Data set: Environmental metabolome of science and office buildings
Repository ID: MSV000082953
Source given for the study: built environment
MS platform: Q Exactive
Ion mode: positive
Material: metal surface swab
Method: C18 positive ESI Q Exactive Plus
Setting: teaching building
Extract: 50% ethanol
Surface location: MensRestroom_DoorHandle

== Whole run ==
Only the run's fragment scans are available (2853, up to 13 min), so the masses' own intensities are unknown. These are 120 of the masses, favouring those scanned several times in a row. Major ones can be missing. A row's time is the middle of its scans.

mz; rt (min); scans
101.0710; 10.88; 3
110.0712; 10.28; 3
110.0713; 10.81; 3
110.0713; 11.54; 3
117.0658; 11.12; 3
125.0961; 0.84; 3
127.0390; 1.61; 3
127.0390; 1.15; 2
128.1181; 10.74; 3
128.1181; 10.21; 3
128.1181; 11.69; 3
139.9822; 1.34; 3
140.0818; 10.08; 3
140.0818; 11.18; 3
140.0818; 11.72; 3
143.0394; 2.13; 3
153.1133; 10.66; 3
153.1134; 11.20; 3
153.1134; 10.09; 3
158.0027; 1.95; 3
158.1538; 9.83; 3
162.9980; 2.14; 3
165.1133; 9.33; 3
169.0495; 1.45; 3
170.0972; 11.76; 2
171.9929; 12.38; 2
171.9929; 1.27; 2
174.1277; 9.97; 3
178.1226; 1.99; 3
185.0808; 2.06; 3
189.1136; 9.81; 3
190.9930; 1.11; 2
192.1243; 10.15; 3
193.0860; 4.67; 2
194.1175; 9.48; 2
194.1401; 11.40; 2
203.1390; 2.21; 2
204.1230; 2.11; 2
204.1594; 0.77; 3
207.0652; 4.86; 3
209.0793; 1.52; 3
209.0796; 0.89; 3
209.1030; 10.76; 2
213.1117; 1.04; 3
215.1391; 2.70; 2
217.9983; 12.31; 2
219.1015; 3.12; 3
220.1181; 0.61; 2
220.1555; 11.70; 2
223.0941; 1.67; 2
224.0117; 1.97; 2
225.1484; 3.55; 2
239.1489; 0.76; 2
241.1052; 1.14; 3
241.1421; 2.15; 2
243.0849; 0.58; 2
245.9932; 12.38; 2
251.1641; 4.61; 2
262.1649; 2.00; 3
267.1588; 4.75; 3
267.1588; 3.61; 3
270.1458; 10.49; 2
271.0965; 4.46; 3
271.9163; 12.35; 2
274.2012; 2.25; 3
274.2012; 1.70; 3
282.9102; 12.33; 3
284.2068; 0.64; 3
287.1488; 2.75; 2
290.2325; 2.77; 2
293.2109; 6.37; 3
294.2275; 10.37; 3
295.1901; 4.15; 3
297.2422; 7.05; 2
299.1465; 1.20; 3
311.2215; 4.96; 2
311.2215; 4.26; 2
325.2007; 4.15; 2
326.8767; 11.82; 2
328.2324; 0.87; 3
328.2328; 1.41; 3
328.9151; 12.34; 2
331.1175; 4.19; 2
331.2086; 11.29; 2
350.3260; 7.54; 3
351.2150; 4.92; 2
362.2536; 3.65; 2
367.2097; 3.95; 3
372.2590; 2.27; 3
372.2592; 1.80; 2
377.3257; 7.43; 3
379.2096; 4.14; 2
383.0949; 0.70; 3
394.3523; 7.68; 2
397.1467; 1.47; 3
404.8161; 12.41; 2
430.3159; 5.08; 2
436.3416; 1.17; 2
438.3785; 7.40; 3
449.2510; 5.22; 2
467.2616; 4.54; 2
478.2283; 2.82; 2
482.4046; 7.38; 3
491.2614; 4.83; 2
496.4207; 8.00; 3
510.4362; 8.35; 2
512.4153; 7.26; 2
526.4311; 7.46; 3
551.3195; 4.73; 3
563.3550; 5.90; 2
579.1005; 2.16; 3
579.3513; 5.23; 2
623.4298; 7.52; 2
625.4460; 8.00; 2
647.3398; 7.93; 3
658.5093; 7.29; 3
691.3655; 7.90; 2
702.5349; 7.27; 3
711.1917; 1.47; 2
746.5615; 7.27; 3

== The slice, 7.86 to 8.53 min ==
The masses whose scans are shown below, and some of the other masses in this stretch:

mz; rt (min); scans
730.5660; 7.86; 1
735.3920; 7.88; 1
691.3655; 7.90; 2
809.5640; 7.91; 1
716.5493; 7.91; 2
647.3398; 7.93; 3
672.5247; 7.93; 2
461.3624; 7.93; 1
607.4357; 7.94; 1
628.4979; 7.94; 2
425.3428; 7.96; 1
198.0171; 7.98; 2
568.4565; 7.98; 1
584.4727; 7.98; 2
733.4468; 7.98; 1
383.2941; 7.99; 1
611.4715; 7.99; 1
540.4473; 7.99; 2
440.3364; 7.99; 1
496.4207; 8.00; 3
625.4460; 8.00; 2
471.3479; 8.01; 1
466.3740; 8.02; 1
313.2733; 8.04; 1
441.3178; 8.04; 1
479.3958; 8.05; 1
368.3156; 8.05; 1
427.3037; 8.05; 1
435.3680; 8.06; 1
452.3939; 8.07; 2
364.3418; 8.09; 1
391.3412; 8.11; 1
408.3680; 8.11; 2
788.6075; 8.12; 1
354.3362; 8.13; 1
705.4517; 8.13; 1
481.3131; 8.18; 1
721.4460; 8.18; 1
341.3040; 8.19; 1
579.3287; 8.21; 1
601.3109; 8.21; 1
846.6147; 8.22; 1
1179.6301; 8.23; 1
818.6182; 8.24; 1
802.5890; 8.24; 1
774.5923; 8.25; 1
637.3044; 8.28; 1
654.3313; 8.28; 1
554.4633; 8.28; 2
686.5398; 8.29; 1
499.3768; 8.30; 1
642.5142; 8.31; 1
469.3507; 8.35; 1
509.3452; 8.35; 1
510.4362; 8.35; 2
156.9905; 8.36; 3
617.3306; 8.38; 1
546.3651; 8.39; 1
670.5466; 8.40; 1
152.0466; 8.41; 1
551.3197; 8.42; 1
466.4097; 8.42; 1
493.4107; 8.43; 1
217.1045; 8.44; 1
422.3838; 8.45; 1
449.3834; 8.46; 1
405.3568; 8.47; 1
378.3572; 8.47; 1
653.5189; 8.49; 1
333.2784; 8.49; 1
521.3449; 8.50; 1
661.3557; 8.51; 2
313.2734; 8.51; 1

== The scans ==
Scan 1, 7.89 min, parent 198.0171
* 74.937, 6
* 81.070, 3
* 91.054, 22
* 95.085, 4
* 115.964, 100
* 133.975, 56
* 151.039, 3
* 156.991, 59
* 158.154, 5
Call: Not annotated.

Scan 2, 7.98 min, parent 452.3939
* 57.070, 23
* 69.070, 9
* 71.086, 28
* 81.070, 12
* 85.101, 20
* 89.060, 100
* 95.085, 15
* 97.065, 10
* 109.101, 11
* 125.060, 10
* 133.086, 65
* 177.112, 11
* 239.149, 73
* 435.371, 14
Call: [M+NH4]+ of C24H50O6; a weak lead is CCCCCCCCCCCCCCOCCOCCOCCOCCOCCO or something close to it. (p = 0.52). Class: Organooxygen compounds.
Peaks:
  239.149: C10H23O6+
  125.060: C7H9O2+
  109.101: C8H13+
  97.065: C6H9O+
  95.085: C7H11+
  85.101: C6H13+
  81.070: C6H9+
  71.086: C5H11+
  69.070: C5H9+
  57.070: C4H9+

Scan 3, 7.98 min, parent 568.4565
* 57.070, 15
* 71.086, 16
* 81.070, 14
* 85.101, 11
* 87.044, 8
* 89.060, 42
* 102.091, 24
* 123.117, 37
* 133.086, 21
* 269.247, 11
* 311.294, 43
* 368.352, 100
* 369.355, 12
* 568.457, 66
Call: Best ion formula, uncertain: C33H62NO6+. (p = 0.68).
Peaks:
  568.457: C33H62NO6+ (precursor)
  368.352: C23H46NO2+
  311.294: C20H39O2+
  269.247: C17H33O2+
  123.117: C9H15+
  102.091: C5H12NO+
  87.044: C4H7O2+
  85.101: C6H13+
  81.070: C6H9+
  71.086: C5H11+
  57.070: C4H9+

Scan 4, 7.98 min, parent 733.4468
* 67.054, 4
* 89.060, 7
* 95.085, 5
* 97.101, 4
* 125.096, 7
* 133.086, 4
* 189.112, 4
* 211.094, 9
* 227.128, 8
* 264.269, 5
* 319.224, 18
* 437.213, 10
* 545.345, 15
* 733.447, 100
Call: Best ion formula, uncertain: C39H66NaO11+.
Peaks:
  733.447: C39H66NaO11+ (precursor)
  437.213: C21H34NaO8+
  319.224: C18H32NaO3+
  227.128: C12H19O4+
  211.094: C9H16NaO4+
  189.112: C9H17O4+
  125.096: C8H13O+
  97.101: C7H13+
  95.085: C7H11+
  67.054: C5H7+

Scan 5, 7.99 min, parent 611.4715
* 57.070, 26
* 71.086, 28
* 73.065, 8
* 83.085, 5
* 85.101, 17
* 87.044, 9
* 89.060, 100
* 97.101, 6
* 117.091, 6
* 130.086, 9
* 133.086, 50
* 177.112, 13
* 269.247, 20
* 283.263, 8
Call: [M+H]+ of C32H66O10; a weak lead is CCCCCCCCCCCCCCOCCOCCOCCOCCOCCOCCOCCOCCOCCO or something close to it. (p = 0.54).
Peaks:
  283.263: C18H35O2+
  269.247: C17H33O2+
  177.112: C8H17O4+
  133.086: C6H13O3+
  117.091: C6H13O2+
  97.101: C7H13+
  89.060: C4H9O2+
  87.044: C4H7O2+
  85.101: C6H13+
  83.085: C6H11+
  73.065: C4H9O+
  71.086: C5H11+
  57.070: C4H9+

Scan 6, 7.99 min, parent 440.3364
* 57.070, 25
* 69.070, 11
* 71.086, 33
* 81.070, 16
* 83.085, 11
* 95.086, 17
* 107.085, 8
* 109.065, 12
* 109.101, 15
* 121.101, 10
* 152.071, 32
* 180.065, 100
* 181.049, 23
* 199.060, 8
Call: Likely formula C25H45NO5 ([M+H]+, ion C25H46NO5+). (p = 0.81).
Peaks:
  199.060: C9H11O5+
  181.049: C9H9O4+
  180.065: C9H10NO3+
  152.071: C8H10NO2+
  121.101: C9H13+
  109.101: C8H13+
  109.065: C7H9O+
  107.085: C8H11+
  95.086: C7H11+
  83.085: C6H11+
  81.070: C6H9+
  71.086: C5H11+
  69.070: C5H9+
  57.070: C4H9+

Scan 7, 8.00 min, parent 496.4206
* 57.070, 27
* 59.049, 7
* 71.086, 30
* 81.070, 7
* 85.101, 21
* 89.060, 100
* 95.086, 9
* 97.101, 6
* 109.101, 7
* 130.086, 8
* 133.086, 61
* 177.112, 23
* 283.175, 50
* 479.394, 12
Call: [M+NH4]+ of C26H54O7; a weak lead is 3,6,9,12,15,18-Hexaoxadotriacontan-1-ol, CCCCCCCCCCCCCCOCCOCCOCCOCCOCCOCCO or something close to it. (p = 0.56). Class: Organooxygen compounds.
Peaks:
  479.394: C26H55O7+
  283.175: C12H27O7+
  109.101: C8H13+
  97.101: C7H13+
  95.086: C7H11+
  85.101: C6H13+
  81.070: C6H9+
  71.086: C5H11+
  59.049: C3H7O+
  57.070: C4H9+

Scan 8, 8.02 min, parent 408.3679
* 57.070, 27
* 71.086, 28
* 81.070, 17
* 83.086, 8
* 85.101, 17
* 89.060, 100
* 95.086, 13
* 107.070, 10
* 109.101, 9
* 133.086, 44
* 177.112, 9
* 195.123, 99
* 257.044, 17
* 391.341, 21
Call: [M+NH4]+ of C22H46O5; a weak lead is 1-[2-[2-[2-(2-methoxyethoxy)ethoxy]ethoxy]ethoxy]tridecane, CCCCCCCCCCCCCOCCOCCOCCOCCOC or something close to it. (p = 0.62). Class: Organooxygen compounds. A better scan would help confirm this.
Peaks:
  391.341: C22H47O5+
  195.123: C8H19O5+
  109.101: C8H13+
  107.070: C4H11O3+
  95.086: C7H11+
  85.101: C6H13+
  83.086: C6H11+
  81.070: C6H9+
  71.086: C5H11+
  57.070: C4H9+

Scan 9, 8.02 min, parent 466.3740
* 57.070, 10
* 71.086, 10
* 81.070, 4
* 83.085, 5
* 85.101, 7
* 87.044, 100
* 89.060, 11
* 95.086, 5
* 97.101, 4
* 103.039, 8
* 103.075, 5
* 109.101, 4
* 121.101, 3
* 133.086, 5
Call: Best ion formula, uncertain: C24H52NO7+. (p = 0.64).
Peaks:
  103.075: C5H11O2+
  103.039: C4H7O3+
  95.086: C7H11+
  87.044: C4H7O2+
  85.101: C6H13+
  83.085: C6H11+
  71.086: C5H11+
  57.070: C4H9+
Candidates for C24H48O7 [M+NH4]+, with the chance of each:
  CCCCCCCCCCCCCCOCCOCCOCCOCCOCC(=O)O (26%)
  CCCCCCCCCCCCOCCOCCOCCOCCOCCOC(C)=O (5%)
  other (69%)

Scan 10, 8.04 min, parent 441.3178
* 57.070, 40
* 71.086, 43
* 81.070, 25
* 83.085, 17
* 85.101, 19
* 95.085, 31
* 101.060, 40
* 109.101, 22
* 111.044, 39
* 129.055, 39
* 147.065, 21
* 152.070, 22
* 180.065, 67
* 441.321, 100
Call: Fragments with one fitting formula: 152.070 C8H10NO2+, 147.065 C6H11O4+, 129.055 C6H9O3+, 111.044 C6H7O2+, 109.101 C8H13+, 101.060 C5H9O2+, 95.085 C7H11+, 85.101 C6H13+, 83.085 C6H11+, 81.070 C6H9+, 71.086 C5H11+, 57.070 C4H9+.

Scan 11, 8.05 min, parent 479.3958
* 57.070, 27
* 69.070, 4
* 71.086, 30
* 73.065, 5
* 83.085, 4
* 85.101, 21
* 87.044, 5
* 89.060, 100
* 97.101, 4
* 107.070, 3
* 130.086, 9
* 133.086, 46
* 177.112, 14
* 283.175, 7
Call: Appears at about the same time as scan 7, and together they fit one molecule, C26H54O7, as [M+NH4]+ there and [M+H]+ here. [M+H]+ of C26H54O7; a weak lead is 3,6,9,12,15,18-Hexaoxadotriacontan-1-ol, CCCCCCCCCCCCCCOCCOCCOCCOCCOCCOCCO or something close to it. (p = 0.66). Class: Organooxygen compounds.
Peaks:
  283.175: C12H27O7+
  97.101: C7H13+
  87.044: C4H7O2+
  85.101: C6H13+
  83.085: C6H11+
  73.065: C4H9O+
  71.086: C5H11+
  57.070: C4H9+

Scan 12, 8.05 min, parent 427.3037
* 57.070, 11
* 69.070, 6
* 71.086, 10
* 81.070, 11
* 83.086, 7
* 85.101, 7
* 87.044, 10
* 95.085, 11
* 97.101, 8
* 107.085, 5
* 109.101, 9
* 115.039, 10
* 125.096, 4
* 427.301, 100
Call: Fragments with one fitting formula: 125.096 C8H13O+, 115.039 C5H7O3+, 109.101 C8H13+, 107.085 C8H11+, 97.101 C7H13+, 95.085 C7H11+, 87.044 C4H7O2+, 85.101 C6H13+, 83.086 C6H11+, 81.070 C6H9+, 71.086 C5H11+, 69.070 C5H9+, 57.070 C4H9+. Ranked ion formulas (unconfirmed): C24H43O6+ 0.41.

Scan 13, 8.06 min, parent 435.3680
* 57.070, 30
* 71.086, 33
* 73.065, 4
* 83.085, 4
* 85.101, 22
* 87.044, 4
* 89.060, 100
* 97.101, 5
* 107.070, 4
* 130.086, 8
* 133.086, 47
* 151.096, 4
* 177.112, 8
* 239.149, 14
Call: Comes out with scan 2, and together they fit one molecule, C24H50O6, as [M+NH4]+ there and [M+H]+ here. [M+H]+ of C24H50O6; a weak lead is CCCCCCCCCCCCCCOCCOCCOCCOCCOCCO or something close to it. (p = 0.54).
Peaks:
  239.149: C10H23O6+
  151.096: C6H15O4+
  107.070: C4H11O3+
  97.101: C7H13+
  87.044: C4H7O2+
  85.101: C6H13+
  83.085: C6H11+
  73.065: C4H9O+
  71.086: C5H11+
  57.070: C4H9+

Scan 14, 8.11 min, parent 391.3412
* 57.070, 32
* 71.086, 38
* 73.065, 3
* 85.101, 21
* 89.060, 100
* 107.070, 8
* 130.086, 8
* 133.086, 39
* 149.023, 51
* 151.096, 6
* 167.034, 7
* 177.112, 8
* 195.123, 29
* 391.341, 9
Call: Appears at about the same time as scan 8, and together they fit one molecule, C22H46O5, as [M+NH4]+ there and [M+H]+ here. Going by this scan only: [M+H]+ of C22H46O5; a weak lead is 2-[2-[2-(2-tetradecoxyethoxy)ethoxy]ethoxy]ethanol, CCCCCCCCCCCCCCOCCOCCOCCOCCO or something close to it. (p = 0.64).
Peaks:
  391.341: C22H47O5+ (precursor)
  195.123: C8H19O5+
  151.096: C6H15O4+
  107.070: C4H11O3+
  85.101: C6H13+
  71.086: C5H11+
  57.070: C4H9+

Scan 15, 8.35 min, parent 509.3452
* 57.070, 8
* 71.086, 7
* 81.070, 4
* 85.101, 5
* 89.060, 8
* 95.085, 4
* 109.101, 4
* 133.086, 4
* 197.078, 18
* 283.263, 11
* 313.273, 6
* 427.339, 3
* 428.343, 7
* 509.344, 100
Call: Likely formula C27H50O7 ([M+Na]+, ion C27H50NaO7+). (p = 0.90).
Peaks:
  509.344: C27H50NaO7+ (precursor)
  427.339: C23H48NaO5+
  313.273: C19H37O3+
  283.263: C18H35O2+
  197.078: C8H14NaO4+
  109.101: C8H13+
  95.085: C7H11+
  85.101: C6H13+
  81.070: C6H9+
  71.086: C5H11+
  57.070: C4H9+

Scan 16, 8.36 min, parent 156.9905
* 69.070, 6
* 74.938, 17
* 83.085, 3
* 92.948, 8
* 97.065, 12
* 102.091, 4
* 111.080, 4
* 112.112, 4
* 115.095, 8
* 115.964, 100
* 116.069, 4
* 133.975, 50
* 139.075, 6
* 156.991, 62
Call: Reads as inorganic or metal-containing ion. (p = 0.80)

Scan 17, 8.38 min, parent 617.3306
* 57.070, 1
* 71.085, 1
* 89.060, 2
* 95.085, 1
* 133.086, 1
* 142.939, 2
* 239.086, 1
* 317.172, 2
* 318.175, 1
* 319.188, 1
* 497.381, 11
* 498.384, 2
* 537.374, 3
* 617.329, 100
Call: Precursor loses SO3 to 537.374. Fragments with one fitting formula: 133.086 C6H13O3+, 95.085 C7H11+, 89.060 C4H9O2+, 71.085 C5H11+, 57.070 C4H9+. Possible markers: 89.060 (polyethylene glycol unit).

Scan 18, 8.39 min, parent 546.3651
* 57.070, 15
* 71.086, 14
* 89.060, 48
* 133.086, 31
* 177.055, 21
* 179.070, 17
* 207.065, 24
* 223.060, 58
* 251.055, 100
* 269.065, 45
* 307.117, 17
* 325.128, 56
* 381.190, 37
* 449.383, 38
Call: Best ion formula, uncertain: C25H56NO9S+. A better scan would help confirm this.

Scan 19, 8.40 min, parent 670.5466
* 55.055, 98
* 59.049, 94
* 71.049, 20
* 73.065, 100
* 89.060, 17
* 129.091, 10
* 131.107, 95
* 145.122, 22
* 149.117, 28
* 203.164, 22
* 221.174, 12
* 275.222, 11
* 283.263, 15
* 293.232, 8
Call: Likely formula C35H72O10 ([M+NH4]+, ion C35H76NO10+). (p = 0.78).
Peaks:
  293.232: C15H33O5+
  283.263: C18H35O2+
  275.222: C15H31O4+
  221.174: C11H25O4+
  203.164: C11H23O3+
  149.117: C7H17O3+
  145.122: C8H17O2+
  131.107: C7H15O2+
  129.091: C7H13O2+
  73.065: C4H9O+
  71.049: C4H7O+
  59.049: C3H7O+
  55.055: C4H7+
Candidates for C35H72O10 [M+NH4]+, with the chance of each:
  OCCCCOCCCCOCCCCOCCCCOCCCCOCCCCOCCCCOCCCCOCCCO (in silico) (18%)
  other (82%)

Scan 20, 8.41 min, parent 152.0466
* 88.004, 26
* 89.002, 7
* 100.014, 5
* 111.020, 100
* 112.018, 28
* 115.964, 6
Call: Ranked ion formulas (unconfirmed): C4H11NO3P+ 0.09.

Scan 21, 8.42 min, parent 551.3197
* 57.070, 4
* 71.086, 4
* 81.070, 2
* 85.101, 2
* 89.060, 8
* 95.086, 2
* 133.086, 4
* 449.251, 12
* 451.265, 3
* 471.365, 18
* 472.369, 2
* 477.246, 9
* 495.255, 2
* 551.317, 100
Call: Best ion formula, uncertain: C28H48NaO9+. (p = 0.64).
Peaks:
  551.317: C28H48NaO9+ (precursor)
  495.255: C24H40NaO9+
  477.246: C24H38NaO8+
  451.265: C23H40NaO7+
  449.251: C23H38NaO7+
  133.086: C6H13O3+
  95.086: C7H11+
  89.060: C4H9O2+
  85.101: C6H13+
  81.070: C6H9+
  71.086: C5H11+
  57.070: C4H9+

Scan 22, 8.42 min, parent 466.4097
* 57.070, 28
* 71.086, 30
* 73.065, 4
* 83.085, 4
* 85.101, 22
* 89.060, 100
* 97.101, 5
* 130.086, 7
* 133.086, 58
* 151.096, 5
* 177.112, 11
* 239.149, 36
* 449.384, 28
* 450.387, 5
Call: [M+NH4]+ of C25H52O6; a weak lead is CCCCCCCCCCCCCCCOCCOCCOCCOCCOCCO or something close to it. (p = 0.52). Class: Organooxygen compounds.
Peaks:
  449.384: C25H53O6+
  239.149: C10H23O6+
  151.096: C6H15O4+
  97.101: C7H13+
  85.101: C6H13+
  83.085: C6H11+
  73.065: C4H9O+
  71.086: C5H11+
  57.070: C4H9+

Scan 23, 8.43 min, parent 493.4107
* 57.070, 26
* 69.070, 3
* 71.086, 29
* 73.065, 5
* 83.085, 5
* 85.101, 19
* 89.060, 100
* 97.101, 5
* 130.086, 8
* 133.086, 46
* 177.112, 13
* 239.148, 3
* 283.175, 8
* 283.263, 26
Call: [M+H]+ of C27H56O7; a weak lead is CCCCCCCCCCCCCCCOCCOCCOCCOCCOCCOCCO or something close to it. (p = 0.54). Class: Organooxygen compounds.
Peaks:
  283.175: C12H27O7+
  97.101: C7H13+
  85.101: C6H13+
  83.085: C6H11+
  73.065: C4H9O+
  71.086: C5H11+
  57.070: C4H9+

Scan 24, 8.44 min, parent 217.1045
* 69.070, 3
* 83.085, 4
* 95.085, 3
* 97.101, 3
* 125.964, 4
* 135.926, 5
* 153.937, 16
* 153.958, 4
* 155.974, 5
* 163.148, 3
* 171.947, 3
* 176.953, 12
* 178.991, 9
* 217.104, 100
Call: Best ion formula, uncertain: C8H18NaO5+. A better scan would help confirm this.

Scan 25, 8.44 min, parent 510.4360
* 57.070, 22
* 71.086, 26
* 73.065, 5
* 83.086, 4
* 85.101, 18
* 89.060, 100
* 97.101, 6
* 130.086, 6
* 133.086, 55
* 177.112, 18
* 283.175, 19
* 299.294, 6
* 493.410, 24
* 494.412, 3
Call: Elutes with scan 23, and together they fit one molecule, C27H56O7, as [M+H]+ there and [M+NH4]+ here. [M+NH4]+ of C27H56O7; a weak lead is CCCCCCCCCCCCCCCOCCOCCOCCOCCOCCOCCO or something close to it. (p = 0.56). Class: Organooxygen compounds.
Peaks:
  493.410: C27H57O7+
  283.175: C12H27O7+
  97.101: C7H13+
  85.101: C6H13+
  73.065: C4H9O+
  71.086: C5H11+
  57.070: C4H9+

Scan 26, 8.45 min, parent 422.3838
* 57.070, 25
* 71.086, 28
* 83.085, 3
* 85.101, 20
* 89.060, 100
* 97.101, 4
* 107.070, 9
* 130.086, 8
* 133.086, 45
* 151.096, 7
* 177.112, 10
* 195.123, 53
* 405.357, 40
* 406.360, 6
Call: [M+NH4]+ of C23H48O5; probably 2-[2-[2-(2-pentadecoxyethoxy)ethoxy]ethoxy]ethanol, CCCCCCCCCCCCCCCOCCOCCOCCOCCO or a near isomer. (p = 0.70).
Peaks:
  405.357: C23H49O5+
  195.123: C8H19O5+
  151.096: C6H15O4+
  107.070: C4H11O3+
  97.101: C7H13+
  85.101: C6H13+
  71.086: C5H11+
  57.070: C4H9+

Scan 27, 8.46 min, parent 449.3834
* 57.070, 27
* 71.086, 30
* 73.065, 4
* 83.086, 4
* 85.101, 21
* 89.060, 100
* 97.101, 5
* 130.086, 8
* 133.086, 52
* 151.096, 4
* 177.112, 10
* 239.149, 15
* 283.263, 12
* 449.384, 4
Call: Comes out with scan 22, and together they fit one molecule, C25H52O6, as [M+NH4]+ there and [M+H]+ here. [M+H]+ of C25H52O6; a weak lead is CCCCCCCCCCCCCCCOCCOCCOCCOCCOCCO or something close to it. (p = 0.62). Class: Organooxygen compounds.
Peaks:
  449.384: C25H53O6+ (precursor)
  239.149: C10H23O6+
  97.101: C7H13+
  85.101: C6H13+
  73.065: C4H9O+
  71.086: C5H11+
  57.070: C4H9+

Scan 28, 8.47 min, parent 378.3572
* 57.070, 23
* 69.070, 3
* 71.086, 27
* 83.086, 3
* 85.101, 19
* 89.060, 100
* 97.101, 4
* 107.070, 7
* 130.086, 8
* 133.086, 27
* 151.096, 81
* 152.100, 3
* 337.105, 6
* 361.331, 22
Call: [M+NH4]+ of C21H44O4; a weak lead is 2-[2-(2-pentadecoxyethoxy)ethoxy]ethanol, CCCCCCCCCCCCCCCOCCOCCOCCO or something close to it. (p = 0.63). Class: Organooxygen compounds.
Peaks:
  361.331: C21H45O4+
  151.096: C6H15O4+
  107.070: C4H11O3+
  97.101: C7H13+
  85.101: C6H13+
  71.086: C5H11+
  57.070: C4H9+

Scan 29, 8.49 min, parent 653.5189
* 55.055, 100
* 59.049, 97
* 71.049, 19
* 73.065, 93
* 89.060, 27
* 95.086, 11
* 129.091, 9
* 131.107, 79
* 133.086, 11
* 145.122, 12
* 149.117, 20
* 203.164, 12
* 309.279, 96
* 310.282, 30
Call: Best ion formula, uncertain: C35H73O10+. A better scan would help confirm this. (p = 0.70).
Peaks:
  309.279: C20H37O2+
  203.164: C11H23O3+
  149.117: C7H17O3+
  145.122: C8H17O2+
  131.107: C7H15O2+
  129.091: C7H13O2+
  95.086: C7H11+
  73.065: C4H9O+
  71.049: C4H7O+
  59.049: C3H7O+
  55.055: C4H7+

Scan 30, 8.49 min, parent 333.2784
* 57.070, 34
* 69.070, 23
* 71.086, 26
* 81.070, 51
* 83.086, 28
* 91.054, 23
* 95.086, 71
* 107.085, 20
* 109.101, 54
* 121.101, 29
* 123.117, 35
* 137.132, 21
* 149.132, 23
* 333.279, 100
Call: The ion is C22H37O2+. (p = 1.00).
Peaks:
  333.279: C22H37O2+ (precursor)
  149.132: C11H17+
  137.132: C10H17+
  123.117: C9H15+
  121.101: C9H13+
  109.101: C8H13+
  107.085: C8H11+
  95.086: C7H11+
  91.054: C7H7+
  83.086: C6H11+
  81.070: C6H9+
  71.086: C5H11+
  69.070: C5H9+
  57.070: C4H9+

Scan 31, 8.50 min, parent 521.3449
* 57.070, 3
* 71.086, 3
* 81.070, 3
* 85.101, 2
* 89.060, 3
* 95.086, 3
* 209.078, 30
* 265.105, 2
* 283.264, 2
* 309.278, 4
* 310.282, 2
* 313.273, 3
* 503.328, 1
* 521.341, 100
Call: Fragments with one fitting formula: 95.086 C7H11+, 89.060 C4H9O2+, 85.101 C6H13+, 81.070 C6H9+, 71.086 C5H11+, 57.070 C4H9+. Ranked ion formulas (unconfirmed): C28H50NaO7+ 0.23.

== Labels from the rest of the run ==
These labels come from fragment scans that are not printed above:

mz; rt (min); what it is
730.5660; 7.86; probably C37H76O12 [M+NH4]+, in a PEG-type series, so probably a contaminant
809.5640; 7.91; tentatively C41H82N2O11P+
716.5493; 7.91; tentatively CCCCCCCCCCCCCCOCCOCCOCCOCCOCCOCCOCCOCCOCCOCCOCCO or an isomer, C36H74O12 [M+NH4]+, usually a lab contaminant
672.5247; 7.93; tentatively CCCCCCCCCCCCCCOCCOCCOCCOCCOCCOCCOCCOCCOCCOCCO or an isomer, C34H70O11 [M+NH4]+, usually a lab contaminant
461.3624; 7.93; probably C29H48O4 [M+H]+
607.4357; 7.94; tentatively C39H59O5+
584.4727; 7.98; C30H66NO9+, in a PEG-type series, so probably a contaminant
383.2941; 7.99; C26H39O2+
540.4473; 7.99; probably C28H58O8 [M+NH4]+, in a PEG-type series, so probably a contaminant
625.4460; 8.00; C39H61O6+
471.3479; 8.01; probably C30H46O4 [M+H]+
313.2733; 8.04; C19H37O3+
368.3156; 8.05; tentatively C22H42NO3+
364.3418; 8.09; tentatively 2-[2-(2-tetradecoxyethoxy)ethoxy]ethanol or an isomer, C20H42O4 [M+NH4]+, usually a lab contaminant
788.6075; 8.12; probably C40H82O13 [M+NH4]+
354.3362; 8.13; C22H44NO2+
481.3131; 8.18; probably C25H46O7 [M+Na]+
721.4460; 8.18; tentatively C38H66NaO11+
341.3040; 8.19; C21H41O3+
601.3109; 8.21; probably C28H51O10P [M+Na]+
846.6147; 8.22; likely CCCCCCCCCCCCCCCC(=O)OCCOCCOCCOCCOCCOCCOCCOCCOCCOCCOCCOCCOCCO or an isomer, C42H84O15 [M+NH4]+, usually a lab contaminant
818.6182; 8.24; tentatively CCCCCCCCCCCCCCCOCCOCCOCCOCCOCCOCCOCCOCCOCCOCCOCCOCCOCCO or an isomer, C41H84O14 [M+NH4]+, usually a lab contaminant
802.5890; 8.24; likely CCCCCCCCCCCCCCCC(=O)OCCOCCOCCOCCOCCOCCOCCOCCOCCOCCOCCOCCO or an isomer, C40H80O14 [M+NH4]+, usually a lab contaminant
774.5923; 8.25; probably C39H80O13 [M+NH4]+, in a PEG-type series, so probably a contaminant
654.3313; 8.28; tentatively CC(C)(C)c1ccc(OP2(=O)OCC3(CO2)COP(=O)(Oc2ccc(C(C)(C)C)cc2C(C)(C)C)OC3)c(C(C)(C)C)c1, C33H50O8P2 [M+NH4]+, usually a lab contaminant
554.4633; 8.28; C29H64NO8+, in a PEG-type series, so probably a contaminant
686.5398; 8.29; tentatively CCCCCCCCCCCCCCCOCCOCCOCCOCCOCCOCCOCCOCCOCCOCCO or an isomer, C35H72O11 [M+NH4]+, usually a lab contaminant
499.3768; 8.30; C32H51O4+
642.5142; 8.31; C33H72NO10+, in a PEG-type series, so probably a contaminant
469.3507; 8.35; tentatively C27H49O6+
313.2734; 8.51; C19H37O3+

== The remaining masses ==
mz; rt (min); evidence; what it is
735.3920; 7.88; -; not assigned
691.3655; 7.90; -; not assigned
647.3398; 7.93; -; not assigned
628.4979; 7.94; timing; probably [M+NH4]+ of the molecule that gives 611.4715 (tentatively CCCCCCCCCCCCCCOCCOCCOCCOCCOCCOCCOCCOCCOCCO or an isomer), usually a lab contaminant
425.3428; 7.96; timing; probably [M+H-2H2O]+ of the molecule that gives 461.3624 (C29H48O4)
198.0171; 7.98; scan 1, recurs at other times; not assigned (perhaps background, or a peak's tail)
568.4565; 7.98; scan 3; tentatively C33H62NO6+
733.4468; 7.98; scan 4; tentatively C39H66NaO11+
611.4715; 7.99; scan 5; tentatively CCCCCCCCCCCCCCOCCOCCOCCOCCOCCOCCOCCOCCOCCO or an isomer, C32H66O10 [M+H]+, usually a lab contaminant
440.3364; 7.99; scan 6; probably C25H45NO5 [M+H]+
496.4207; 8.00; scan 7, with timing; probably [M+NH4]+ of the molecule that gives 479.3958 (tentatively 3,6,9,12,15,18-Hexaoxadotriacontan-1-ol or an isomer), usually a lab contaminant
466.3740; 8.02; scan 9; tentatively C24H52NO7+
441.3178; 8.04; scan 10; not assigned
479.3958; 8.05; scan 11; tentatively 3,6,9,12,15,18-Hexaoxadotriacontan-1-ol or an isomer, C26H54O7 [M+H]+, usually a lab contaminant
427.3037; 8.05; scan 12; not assigned
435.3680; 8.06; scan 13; tentatively CCCCCCCCCCCCCCOCCOCCOCCOCCOCCO or an isomer, C24H50O6 [M+H]+, usually a lab contaminant
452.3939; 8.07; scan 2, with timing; probably [M+NH4]+ of the molecule that gives 435.3680 (tentatively CCCCCCCCCCCCCCOCCOCCOCCOCCOCCO or an isomer), usually a lab contaminant
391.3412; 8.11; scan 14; tentatively 2-[2-[2-(2-tetradecoxyethoxy)ethoxy]ethoxy]ethanol or an isomer, C22H46O5 [M+H]+, usually a lab contaminant
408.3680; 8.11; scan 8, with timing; tentatively 1-[2-[2-[2-(2-methoxyethoxy)ethoxy]ethoxy]ethoxy]tridecane or an isomer, C22H46O5 [M+NH4]+, usually a lab contaminant, though it may just be [M+NH4]+ of the molecule that gives 391.3412 (C22H46O5), usually a lab contaminant
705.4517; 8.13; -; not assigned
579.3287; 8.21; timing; probably [M+H]+ of the molecule that gives 601.3109 (C28H51O10P)
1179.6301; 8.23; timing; probably [2M+Na]+ of the molecule that gives 601.3109 (C28H51O10P)
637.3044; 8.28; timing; probably [M+H]+ of the molecule that gives 654.3313 (C33H50O8P2), usually a lab contaminant
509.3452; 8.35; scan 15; probably C27H50O7 [M+Na]+
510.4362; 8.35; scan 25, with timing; probably [M+NH4]+ of the molecule that gives 493.4107 (tentatively CCCCCCCCCCCCCCCOCCOCCOCCOCCOCCOCCO or an isomer), usually a lab contaminant
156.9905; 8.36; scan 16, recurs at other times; probably an inorganic or metal-containing ion (perhaps background, or a peak's tail)
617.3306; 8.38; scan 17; not assigned
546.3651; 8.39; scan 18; tentatively C25H56NO9S+
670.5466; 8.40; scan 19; probably C35H72O10 [M+NH4]+
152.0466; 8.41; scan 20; not assigned
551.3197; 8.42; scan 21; tentatively C28H48NaO9+
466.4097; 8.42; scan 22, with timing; probably [M+NH4]+ of the molecule that gives 449.3834 (tentatively CCCCCCCCCCCCCCCOCCOCCOCCOCCOCCO or an isomer), usually a lab contaminant
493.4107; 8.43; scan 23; tentatively CCCCCCCCCCCCCCCOCCOCCOCCOCCOCCOCCO or an isomer, C27H56O7 [M+H]+, usually a lab contaminant
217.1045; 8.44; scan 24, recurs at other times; tentatively C8H18NaO5+ (perhaps background, or a peak's tail)
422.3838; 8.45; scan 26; likely 2-[2-[2-(2-pentadecoxyethoxy)ethoxy]ethoxy]ethanol or an isomer, C23H48O5 [M+NH4]+, usually a lab contaminant
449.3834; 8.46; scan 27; tentatively CCCCCCCCCCCCCCCOCCOCCOCCOCCOCCO or an isomer, C25H52O6 [M+H]+, usually a lab contaminant
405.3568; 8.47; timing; probably [M+H]+ of the molecule that gives 422.3838 (C23H48O5), usually a lab contaminant
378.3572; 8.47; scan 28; tentatively 2-[2-(2-pentadecoxyethoxy)ethoxy]ethanol or an isomer, C21H44O4 [M+NH4]+, usually a lab contaminant
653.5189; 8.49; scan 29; tentatively C35H73O10+
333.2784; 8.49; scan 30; C22H37O2+
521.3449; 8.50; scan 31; not assigned
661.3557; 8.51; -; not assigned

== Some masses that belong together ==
- At 7.93 min, 2 masses probably come from one molecule, C29H48O4: 461.3624 [M+H]+ and 425.3428 [M+H-2H2O]+.
- At 7.99 min, 2 masses probably come from one molecule, tentatively CCCCCCCCCCCCCCOCCOCCOCCOCCOCCOCCOCCOCCOCCO or an isomer (C32H66O10), usually a lab contaminant: 611.4715 [M+H]+ and 628.4979 [M+NH4]+.
- At 8.05 min, 2 masses probably come from one molecule, tentatively 3,6,9,12,15,18-Hexaoxadotriacontan-1-ol or an isomer (C26H54O7), usually a lab contaminant: 479.3958 [M+H]+ and 496.4207 [M+NH4]+.
- At 8.06 min, 2 masses probably come from one molecule, tentatively CCCCCCCCCCCCCCOCCOCCOCCOCCOCCO or an isomer (C24H50O6), usually a lab contaminant: 435.3680 [M+H]+ and 452.3939 [M+NH4]+.
- At 8.21 min, 3 masses probably come from one molecule, C28H51O10P: 601.3109 [M+Na]+, 579.3287 [M+H]+ and 1179.6301 [2M+Na]+.
- At 8.28 min, 2 masses probably come from one molecule, tentatively CC(C)(C)c1ccc(OP2(=O)OCC3(CO2)COP(=O)(Oc2ccc(C(C)(C)C)cc2C(C)(C)C)OC3)c(C(C)(C)C)c1 (C33H50O8P2), usually a lab contaminant: 654.3313 [M+NH4]+ and 637.3044 [M+H]+.
- At 8.43 min, 2 masses probably come from one molecule, tentatively CCCCCCCCCCCCCCCOCCOCCOCCOCCOCCOCCO or an isomer (C27H56O7), usually a lab contaminant: 493.4107 [M+H]+ and 510.4362 [M+NH4]+.
- At 8.45 min, 2 masses probably come from one molecule, likely 2-[2-[2-(2-pentadecoxyethoxy)ethoxy]ethoxy]ethanol or an isomer (C23H48O5), usually a lab contaminant: 422.3838 [M+NH4]+ and 405.3568 [M+H]+.
- At 8.46 min, 2 masses probably come from one molecule, tentatively CCCCCCCCCCCCCCCOCCOCCOCCOCCOCCO or an isomer (C25H52O6), usually a lab contaminant: 449.3834 [M+H]+ and 466.4097 [M+NH4]+.